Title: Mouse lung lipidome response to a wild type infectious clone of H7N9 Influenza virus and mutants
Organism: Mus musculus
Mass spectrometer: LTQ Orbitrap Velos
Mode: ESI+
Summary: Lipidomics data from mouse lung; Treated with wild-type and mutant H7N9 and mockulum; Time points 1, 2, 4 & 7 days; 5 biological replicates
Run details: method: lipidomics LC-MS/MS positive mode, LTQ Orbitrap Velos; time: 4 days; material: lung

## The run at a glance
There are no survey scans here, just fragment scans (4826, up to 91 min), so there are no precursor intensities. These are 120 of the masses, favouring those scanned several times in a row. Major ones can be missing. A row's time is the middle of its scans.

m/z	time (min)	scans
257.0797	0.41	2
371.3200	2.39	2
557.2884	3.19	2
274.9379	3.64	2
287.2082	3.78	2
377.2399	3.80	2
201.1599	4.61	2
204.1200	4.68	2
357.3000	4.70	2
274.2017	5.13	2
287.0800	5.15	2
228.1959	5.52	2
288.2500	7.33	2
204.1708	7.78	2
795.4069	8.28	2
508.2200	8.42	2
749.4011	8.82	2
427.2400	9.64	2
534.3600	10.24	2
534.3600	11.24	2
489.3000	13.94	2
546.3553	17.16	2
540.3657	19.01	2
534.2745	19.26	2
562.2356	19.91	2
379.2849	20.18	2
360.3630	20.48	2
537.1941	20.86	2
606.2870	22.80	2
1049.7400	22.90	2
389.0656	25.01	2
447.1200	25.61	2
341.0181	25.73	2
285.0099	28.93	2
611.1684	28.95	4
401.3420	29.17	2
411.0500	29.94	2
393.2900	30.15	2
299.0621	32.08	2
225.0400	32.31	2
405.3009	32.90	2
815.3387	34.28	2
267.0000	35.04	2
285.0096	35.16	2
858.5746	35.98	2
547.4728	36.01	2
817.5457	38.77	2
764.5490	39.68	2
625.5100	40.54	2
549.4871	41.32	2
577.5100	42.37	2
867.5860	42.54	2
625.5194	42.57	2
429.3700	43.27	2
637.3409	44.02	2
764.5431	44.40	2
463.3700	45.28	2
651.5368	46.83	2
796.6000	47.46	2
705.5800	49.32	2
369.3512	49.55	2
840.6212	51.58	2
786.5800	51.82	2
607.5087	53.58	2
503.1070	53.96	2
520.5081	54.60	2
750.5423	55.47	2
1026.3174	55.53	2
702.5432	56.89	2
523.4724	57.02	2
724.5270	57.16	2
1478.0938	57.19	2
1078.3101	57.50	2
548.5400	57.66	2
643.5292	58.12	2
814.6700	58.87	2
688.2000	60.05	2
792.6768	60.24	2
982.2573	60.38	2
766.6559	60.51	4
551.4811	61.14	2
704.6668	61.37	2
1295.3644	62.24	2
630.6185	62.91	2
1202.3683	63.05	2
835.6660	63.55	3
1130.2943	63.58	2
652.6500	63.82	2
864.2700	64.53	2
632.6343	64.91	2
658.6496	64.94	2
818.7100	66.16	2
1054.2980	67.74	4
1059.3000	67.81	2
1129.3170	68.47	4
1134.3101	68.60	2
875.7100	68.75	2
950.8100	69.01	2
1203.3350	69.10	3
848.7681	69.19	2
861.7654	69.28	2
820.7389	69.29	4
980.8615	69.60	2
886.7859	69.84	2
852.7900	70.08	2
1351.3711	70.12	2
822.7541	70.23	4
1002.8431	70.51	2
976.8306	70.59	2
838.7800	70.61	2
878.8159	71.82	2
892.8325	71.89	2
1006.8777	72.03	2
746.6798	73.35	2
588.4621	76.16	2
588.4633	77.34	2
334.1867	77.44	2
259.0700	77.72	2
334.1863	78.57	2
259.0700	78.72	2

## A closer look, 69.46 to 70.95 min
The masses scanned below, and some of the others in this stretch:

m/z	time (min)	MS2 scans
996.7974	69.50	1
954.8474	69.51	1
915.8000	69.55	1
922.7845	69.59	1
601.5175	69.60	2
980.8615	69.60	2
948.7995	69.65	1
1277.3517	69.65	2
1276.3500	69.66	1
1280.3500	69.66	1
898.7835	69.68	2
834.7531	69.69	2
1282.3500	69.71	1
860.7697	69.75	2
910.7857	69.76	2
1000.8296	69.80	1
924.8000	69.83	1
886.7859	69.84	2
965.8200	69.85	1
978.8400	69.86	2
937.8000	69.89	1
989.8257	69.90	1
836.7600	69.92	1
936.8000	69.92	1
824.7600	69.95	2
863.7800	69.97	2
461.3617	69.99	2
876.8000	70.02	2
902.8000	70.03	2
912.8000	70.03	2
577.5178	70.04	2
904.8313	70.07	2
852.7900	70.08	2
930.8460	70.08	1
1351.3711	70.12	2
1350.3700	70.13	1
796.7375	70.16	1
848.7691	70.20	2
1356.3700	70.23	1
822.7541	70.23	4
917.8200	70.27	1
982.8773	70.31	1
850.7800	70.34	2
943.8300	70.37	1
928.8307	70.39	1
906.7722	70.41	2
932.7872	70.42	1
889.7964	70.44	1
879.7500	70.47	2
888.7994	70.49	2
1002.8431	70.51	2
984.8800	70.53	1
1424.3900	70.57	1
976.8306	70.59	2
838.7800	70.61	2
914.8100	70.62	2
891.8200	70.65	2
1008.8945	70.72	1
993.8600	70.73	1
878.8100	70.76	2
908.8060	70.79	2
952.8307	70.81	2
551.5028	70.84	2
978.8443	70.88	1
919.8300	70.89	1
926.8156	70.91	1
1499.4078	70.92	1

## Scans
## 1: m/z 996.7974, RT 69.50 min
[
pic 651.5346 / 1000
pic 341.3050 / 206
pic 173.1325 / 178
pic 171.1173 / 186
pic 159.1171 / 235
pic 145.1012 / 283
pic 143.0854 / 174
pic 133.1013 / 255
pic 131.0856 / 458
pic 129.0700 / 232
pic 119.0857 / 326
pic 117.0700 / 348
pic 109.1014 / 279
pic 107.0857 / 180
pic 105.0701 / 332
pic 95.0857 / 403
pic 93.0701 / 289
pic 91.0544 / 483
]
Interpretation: triacylglycerol; TG 62:12; C65H102O6; [M+NH4]+. Sum composition; the individual chains are not resolved.

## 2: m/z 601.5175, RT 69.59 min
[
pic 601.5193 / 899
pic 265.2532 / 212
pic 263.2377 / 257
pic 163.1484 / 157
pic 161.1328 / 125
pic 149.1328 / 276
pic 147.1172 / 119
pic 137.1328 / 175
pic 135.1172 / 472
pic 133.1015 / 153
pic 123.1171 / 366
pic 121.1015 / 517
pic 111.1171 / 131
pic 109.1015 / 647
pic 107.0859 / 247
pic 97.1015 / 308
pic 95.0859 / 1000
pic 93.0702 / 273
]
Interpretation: C39H69O4+; most likely C39H70O5 as [M+H-H2O]+. No structure assigned.

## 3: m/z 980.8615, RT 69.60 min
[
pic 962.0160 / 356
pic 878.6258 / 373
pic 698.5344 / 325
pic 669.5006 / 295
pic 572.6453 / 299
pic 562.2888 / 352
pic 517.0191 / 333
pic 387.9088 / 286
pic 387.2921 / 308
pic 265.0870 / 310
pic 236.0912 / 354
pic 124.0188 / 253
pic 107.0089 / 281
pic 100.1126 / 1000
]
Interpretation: Ion formula probably C63H114NO6+. A better scan would help confirm this.

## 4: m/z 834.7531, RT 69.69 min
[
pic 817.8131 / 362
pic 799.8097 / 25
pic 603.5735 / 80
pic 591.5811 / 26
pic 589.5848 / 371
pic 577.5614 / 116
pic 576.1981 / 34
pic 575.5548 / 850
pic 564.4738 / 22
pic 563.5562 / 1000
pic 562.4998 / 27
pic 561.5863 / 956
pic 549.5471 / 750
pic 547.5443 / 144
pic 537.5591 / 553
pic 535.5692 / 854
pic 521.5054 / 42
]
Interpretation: Ion formula probably C52H100NO6+.

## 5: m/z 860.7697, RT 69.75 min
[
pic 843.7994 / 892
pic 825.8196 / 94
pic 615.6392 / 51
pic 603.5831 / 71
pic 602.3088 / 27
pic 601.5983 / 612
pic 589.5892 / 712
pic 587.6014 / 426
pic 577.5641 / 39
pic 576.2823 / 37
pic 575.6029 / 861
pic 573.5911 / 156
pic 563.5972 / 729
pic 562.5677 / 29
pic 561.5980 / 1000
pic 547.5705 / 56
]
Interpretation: Ion formula probably C54H102NO6+.

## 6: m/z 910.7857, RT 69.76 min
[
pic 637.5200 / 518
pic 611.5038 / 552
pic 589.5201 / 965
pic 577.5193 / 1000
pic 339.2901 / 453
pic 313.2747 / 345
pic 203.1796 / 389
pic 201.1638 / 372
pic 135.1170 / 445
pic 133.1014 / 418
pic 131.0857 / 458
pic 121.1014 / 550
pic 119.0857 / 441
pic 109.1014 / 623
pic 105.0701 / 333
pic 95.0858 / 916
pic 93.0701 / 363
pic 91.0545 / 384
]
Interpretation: [M+NH4]+ of TG 55:6, C58H100O6 (rule-based lipid annotation).

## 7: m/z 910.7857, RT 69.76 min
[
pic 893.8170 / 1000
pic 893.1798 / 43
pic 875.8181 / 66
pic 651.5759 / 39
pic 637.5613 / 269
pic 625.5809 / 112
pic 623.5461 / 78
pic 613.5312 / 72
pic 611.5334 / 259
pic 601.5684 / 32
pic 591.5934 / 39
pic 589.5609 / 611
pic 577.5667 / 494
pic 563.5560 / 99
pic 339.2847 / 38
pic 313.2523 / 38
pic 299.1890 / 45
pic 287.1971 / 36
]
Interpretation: Ion formula probably C58H104NO6+.

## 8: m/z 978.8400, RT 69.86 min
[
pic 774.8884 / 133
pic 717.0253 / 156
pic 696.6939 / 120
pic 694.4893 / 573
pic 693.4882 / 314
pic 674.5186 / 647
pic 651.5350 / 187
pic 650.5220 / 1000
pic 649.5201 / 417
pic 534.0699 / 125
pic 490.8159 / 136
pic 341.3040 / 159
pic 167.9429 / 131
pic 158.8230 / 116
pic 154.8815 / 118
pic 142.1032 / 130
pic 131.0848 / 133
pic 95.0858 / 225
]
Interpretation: Ion formula probably C63H110NO6+. What was isolated is the M+2 isotope of that ion.

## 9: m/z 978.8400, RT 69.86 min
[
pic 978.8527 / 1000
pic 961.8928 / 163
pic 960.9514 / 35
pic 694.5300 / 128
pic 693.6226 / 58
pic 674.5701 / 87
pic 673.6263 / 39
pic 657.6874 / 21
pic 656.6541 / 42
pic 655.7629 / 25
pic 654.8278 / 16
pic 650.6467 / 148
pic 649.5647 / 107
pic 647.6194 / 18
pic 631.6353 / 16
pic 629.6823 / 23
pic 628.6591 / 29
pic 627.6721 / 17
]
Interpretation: Ion formula probably C63H110NO6+. What was isolated is the M+2 isotope of that ion.

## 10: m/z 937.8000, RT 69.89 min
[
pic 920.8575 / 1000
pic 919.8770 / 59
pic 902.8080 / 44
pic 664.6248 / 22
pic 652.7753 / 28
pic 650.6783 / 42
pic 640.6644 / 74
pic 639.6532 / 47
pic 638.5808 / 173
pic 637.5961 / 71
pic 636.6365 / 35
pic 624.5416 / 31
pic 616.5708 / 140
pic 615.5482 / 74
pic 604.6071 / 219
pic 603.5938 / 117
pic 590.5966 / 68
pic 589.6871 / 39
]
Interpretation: Ion formula probably C60H106NO6+. What was isolated is the M+1 isotope of that ion.

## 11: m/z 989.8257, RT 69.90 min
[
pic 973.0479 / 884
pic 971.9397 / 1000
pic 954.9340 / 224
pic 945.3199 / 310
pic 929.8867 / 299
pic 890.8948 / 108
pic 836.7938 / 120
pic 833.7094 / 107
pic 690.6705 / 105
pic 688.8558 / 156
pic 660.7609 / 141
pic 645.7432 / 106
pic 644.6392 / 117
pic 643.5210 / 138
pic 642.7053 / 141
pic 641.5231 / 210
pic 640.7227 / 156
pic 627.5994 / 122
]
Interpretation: Ion formula probably C63H109N2O6+. Another ion of the same compound would help confirm this. Some main peaks are unassigned, so the spectrum may be mixed.

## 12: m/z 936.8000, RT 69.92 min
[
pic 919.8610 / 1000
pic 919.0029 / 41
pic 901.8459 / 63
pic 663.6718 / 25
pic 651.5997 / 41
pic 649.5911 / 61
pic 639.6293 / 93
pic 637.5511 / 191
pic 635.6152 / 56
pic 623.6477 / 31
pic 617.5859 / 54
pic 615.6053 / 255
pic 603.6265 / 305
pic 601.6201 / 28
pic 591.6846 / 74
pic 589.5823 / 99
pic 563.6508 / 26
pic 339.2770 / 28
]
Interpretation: Assigned ions: 649.5911 C45H77O2+, 639.6293 C41H83O4+. Ion formula probably C60H106NO6+. Some main peaks are unassigned, so the spectrum may be mixed.

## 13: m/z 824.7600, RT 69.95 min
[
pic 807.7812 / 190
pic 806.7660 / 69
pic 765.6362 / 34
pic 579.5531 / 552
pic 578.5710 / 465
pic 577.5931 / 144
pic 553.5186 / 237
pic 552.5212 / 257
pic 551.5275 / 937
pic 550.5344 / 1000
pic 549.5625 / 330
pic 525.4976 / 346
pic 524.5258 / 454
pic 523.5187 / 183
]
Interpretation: Ion formula probably C51H100NO6+. What was isolated is the M+2 isotope of that ion.

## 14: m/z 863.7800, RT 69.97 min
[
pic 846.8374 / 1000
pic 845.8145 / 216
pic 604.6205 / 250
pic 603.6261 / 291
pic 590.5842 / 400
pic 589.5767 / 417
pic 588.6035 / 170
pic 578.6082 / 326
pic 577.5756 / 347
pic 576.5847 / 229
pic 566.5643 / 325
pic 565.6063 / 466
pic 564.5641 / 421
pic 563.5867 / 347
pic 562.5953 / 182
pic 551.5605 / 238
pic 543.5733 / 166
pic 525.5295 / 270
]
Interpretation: Ion formula probably C53H103N2O6+. Another ion of the same compound would help confirm this.

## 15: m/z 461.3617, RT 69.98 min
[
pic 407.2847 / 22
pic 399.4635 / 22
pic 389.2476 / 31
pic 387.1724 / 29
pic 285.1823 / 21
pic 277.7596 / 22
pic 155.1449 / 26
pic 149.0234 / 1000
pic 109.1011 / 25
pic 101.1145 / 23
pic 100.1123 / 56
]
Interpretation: C29H49O4+; most likely C29H48O4 as [M+H]+. No structure assigned. Class: Benzene and substituted derivatives.
Chance of each structure for C29H48O4 [M+H]+: 1-O-decyl 2-O-undecyl benzene-1,2-dicarboxylate, CCCCCCCCCCCOC(=O)c1ccccc1C(=O)OCCCCCCCCCC (0.16) | 2-henicosoxycarbonylbenzoic acid, CCCCCCCCCCCCCCCCCCCCCOC(=O)c1ccccc1C(=O)O (0.10) | 2-O-heptan-2-yl 1-O-tetradecyl benzene-1,2-dicarboxylate, CCCCCCCCCCCCCCOC(=O)c1ccccc1C(=O)OC(C)CCCCC (0.03) | none of these (0.71)

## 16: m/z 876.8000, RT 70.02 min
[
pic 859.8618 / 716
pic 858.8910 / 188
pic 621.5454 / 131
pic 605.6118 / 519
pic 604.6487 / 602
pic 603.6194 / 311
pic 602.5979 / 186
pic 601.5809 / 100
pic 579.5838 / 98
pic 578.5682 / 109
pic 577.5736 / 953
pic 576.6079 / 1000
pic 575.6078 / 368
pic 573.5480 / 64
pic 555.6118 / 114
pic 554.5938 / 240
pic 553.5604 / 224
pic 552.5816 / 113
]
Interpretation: Peaks explained: 621.5454 C39H73O5+, 576.6079 C39H78NO+, 573.5480 C35H73O5+. Ion formula probably C55H106NO6+.

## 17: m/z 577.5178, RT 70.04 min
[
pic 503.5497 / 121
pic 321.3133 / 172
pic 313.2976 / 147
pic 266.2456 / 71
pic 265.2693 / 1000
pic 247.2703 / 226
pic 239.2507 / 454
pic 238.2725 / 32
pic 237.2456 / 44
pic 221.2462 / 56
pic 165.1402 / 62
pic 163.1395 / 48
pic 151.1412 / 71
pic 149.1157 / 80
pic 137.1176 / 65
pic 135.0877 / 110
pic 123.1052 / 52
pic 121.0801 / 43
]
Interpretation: Ion formula C37H69O4+; adduct and structure open. A better scan would help confirm this. Some main peaks are unassigned, so the spectrum may be mixed.

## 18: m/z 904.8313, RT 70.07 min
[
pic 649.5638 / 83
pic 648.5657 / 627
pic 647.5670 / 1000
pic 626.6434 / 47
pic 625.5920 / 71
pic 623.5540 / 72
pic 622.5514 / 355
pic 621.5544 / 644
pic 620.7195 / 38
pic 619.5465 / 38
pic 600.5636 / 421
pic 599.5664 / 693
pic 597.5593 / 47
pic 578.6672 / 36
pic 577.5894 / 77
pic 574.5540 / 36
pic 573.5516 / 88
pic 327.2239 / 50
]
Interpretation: Ion formula C57H110NO6+; adduct and structure open. A better scan would help confirm this.

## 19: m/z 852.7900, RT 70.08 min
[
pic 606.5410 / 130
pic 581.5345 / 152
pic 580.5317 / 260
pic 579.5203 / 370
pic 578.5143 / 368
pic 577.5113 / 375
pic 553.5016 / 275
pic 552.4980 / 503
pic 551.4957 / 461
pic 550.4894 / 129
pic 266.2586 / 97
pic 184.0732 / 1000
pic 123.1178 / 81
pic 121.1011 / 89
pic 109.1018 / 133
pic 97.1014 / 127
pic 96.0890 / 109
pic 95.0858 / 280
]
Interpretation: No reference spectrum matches. No formula scored well. Low-mass fragments fit 123.1178 C9H15+, 121.1011 C9H13+, 109.1018 C8H13+, 97.1014 C7H13+, 95.0858 C7H11+.

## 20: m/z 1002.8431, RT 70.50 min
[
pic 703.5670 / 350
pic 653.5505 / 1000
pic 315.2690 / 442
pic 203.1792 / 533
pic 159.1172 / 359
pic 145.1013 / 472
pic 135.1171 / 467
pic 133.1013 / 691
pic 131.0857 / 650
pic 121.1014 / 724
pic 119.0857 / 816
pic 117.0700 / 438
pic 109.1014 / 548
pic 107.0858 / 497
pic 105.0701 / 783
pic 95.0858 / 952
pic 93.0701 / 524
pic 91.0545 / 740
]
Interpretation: Ion formula C65H112NO6+; adduct and structure open. Class: Glycerolipids.

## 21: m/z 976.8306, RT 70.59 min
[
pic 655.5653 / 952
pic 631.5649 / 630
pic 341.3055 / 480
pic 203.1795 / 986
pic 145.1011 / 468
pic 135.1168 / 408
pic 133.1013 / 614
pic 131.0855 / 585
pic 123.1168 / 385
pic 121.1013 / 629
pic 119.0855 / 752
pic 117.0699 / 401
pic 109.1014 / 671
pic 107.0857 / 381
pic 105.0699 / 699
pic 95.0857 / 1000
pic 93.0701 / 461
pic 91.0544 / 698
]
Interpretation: Lipid: TG 60:8 (C63H106O6, [M+NH4]+). Sum composition; the individual chains are not resolved.

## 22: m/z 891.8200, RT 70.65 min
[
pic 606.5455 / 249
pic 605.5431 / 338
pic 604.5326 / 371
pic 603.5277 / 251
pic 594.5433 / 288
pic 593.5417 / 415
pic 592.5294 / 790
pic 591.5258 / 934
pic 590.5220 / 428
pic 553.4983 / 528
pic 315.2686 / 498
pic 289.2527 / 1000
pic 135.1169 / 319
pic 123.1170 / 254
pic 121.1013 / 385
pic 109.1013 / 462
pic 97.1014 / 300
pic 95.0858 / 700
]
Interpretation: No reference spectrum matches. No formula scored well. Low-mass fragments fit 135.1169 C10H15+, 121.1013 C9H13+, 109.1013 C8H13+, 97.1014 C7H13+, 95.0858 C7H11+.

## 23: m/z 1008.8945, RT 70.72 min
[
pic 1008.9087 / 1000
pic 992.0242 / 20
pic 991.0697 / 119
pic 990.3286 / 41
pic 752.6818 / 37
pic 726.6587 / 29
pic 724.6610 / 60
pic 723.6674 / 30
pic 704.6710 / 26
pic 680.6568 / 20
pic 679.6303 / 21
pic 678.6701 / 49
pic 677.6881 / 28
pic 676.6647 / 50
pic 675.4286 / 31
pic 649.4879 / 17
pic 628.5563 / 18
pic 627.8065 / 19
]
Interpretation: Assigned product ions: 724.6610 C48H86NO3+, 676.6647 C44H86NO3+. Ion formula probably C65H118NO6+.

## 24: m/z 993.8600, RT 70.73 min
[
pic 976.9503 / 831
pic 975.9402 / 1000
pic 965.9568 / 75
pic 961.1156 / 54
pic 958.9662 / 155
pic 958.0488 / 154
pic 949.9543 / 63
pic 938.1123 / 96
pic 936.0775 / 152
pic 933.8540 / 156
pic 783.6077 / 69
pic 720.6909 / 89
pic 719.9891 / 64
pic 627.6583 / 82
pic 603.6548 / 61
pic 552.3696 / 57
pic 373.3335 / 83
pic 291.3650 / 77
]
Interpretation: Ion formula probably C63H113N2O6+. Another ion of the same compound would help confirm this.

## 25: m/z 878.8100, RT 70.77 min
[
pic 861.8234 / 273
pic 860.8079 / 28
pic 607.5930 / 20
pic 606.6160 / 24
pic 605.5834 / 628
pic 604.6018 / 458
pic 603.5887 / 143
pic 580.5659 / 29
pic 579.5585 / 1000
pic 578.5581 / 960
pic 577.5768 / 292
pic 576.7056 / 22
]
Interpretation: Ion formula probably C55H106NO6+. What was isolated is the M+2 isotope of that ion.

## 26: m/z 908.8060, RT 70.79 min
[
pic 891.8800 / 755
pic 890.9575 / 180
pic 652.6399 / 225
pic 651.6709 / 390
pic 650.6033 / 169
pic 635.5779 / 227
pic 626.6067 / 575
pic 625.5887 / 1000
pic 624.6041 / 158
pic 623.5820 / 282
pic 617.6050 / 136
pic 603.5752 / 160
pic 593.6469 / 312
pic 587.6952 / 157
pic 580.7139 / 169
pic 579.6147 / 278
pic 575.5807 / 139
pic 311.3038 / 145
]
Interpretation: Ion formula probably C59H106NO5+. Another ion of the same compound would help confirm this.

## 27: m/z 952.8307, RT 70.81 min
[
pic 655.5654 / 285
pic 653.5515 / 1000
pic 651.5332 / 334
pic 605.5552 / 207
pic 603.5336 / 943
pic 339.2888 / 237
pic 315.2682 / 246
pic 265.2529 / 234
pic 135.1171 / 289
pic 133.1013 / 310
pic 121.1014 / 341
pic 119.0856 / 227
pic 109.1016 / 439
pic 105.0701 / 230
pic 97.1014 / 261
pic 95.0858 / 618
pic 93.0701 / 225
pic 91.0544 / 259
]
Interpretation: Ion formula C61H110NO6+; adduct and structure open. Class: Glycerolipids.

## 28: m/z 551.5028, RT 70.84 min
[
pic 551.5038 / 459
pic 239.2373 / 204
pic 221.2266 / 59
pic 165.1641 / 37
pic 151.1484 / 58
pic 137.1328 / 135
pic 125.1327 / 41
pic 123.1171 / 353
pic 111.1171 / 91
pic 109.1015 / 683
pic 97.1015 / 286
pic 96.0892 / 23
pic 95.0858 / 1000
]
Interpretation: Ion formula C35H67O4+; adduct and structure open. Class: Glycerolipids.

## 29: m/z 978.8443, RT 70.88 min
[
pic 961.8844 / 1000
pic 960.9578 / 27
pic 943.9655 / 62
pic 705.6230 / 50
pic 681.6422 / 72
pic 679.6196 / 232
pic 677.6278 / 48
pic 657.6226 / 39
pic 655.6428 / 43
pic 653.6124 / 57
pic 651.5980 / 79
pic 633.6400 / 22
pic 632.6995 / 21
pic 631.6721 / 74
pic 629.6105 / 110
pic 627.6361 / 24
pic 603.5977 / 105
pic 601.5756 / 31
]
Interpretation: Ion formula C63H112NO6+; adduct and structure open. A better scan would help confirm this. Some main peaks are unassigned, so the spectrum may be mixed.

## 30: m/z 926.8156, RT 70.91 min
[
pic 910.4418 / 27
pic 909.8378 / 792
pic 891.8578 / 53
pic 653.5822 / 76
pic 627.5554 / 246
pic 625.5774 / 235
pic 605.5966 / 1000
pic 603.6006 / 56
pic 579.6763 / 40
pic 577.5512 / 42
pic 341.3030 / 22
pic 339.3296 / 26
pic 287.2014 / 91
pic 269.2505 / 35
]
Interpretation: Ion formula probably C59H108NO6+.

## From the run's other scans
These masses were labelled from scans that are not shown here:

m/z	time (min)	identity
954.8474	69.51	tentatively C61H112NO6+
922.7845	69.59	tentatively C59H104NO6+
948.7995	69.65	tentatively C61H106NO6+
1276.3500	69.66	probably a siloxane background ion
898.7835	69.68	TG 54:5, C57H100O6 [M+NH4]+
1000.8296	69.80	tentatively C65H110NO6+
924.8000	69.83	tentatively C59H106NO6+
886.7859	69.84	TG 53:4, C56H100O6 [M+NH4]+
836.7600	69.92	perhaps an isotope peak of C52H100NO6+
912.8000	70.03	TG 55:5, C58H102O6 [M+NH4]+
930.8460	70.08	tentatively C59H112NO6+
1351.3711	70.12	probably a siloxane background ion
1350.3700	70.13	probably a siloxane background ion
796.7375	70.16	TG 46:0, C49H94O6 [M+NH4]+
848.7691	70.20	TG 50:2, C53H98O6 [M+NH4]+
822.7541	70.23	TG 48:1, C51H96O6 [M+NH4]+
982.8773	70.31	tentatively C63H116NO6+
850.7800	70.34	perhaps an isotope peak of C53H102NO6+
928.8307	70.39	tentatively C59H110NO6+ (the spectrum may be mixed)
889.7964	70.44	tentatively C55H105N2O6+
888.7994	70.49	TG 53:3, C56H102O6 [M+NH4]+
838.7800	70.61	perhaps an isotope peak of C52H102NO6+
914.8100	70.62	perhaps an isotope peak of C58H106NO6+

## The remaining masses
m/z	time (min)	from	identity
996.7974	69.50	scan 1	TG 62:12, C65H102O6 [M+NH4]+
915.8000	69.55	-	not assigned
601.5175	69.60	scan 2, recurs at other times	probably C39H70O5 [M+H-H2O]+ (perhaps background, or a peak's tail)
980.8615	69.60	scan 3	tentatively C63H114NO6+
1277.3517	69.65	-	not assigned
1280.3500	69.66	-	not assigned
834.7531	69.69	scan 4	tentatively C52H100NO6+
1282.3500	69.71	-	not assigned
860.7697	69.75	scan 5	tentatively C54H102NO6+
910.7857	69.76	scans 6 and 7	TG 55:6, C58H100O6 [M+NH4]+
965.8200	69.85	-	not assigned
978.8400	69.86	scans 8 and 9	perhaps an isotope peak of C63H110NO6+
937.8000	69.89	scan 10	perhaps an isotope peak of C60H106NO6+
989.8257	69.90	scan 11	tentatively C63H109N2O6+ (the spectrum may be mixed)
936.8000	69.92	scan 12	tentatively C60H106NO6+ (the spectrum may be mixed)
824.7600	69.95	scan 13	perhaps an isotope peak of C51H100NO6+
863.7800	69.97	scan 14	tentatively C53H103N2O6+
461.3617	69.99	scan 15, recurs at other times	probably C29H48O4 [M+H]+ (perhaps background, or a peak's tail)
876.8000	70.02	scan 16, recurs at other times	tentatively C55H106NO6+ (perhaps background, or a peak's tail)
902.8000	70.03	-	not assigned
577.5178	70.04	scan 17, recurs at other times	probably C37H69O4+ (the spectrum may be mixed) (perhaps background, or a peak's tail)
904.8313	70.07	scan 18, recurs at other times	probably C57H110NO6+ (perhaps background, or a peak's tail)
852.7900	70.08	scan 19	not assigned
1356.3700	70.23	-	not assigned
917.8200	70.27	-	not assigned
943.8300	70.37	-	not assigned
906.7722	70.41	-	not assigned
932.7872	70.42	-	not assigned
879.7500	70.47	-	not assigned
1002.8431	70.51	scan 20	C65H112NO6+
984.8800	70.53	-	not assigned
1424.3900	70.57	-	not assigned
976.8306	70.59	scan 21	TG 60:8, C63H106O6 [M+NH4]+
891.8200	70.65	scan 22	not assigned
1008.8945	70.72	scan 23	tentatively C65H118NO6+
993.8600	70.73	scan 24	tentatively C63H113N2O6+
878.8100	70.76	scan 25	perhaps an isotope peak of C55H106NO6+
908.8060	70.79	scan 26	tentatively C59H106NO5+
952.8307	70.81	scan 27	C61H110NO6+
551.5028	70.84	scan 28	C35H67O4+
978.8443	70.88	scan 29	probably C63H112NO6+ (the spectrum may be mixed)
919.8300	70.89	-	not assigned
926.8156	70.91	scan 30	tentatively C59H108NO6+
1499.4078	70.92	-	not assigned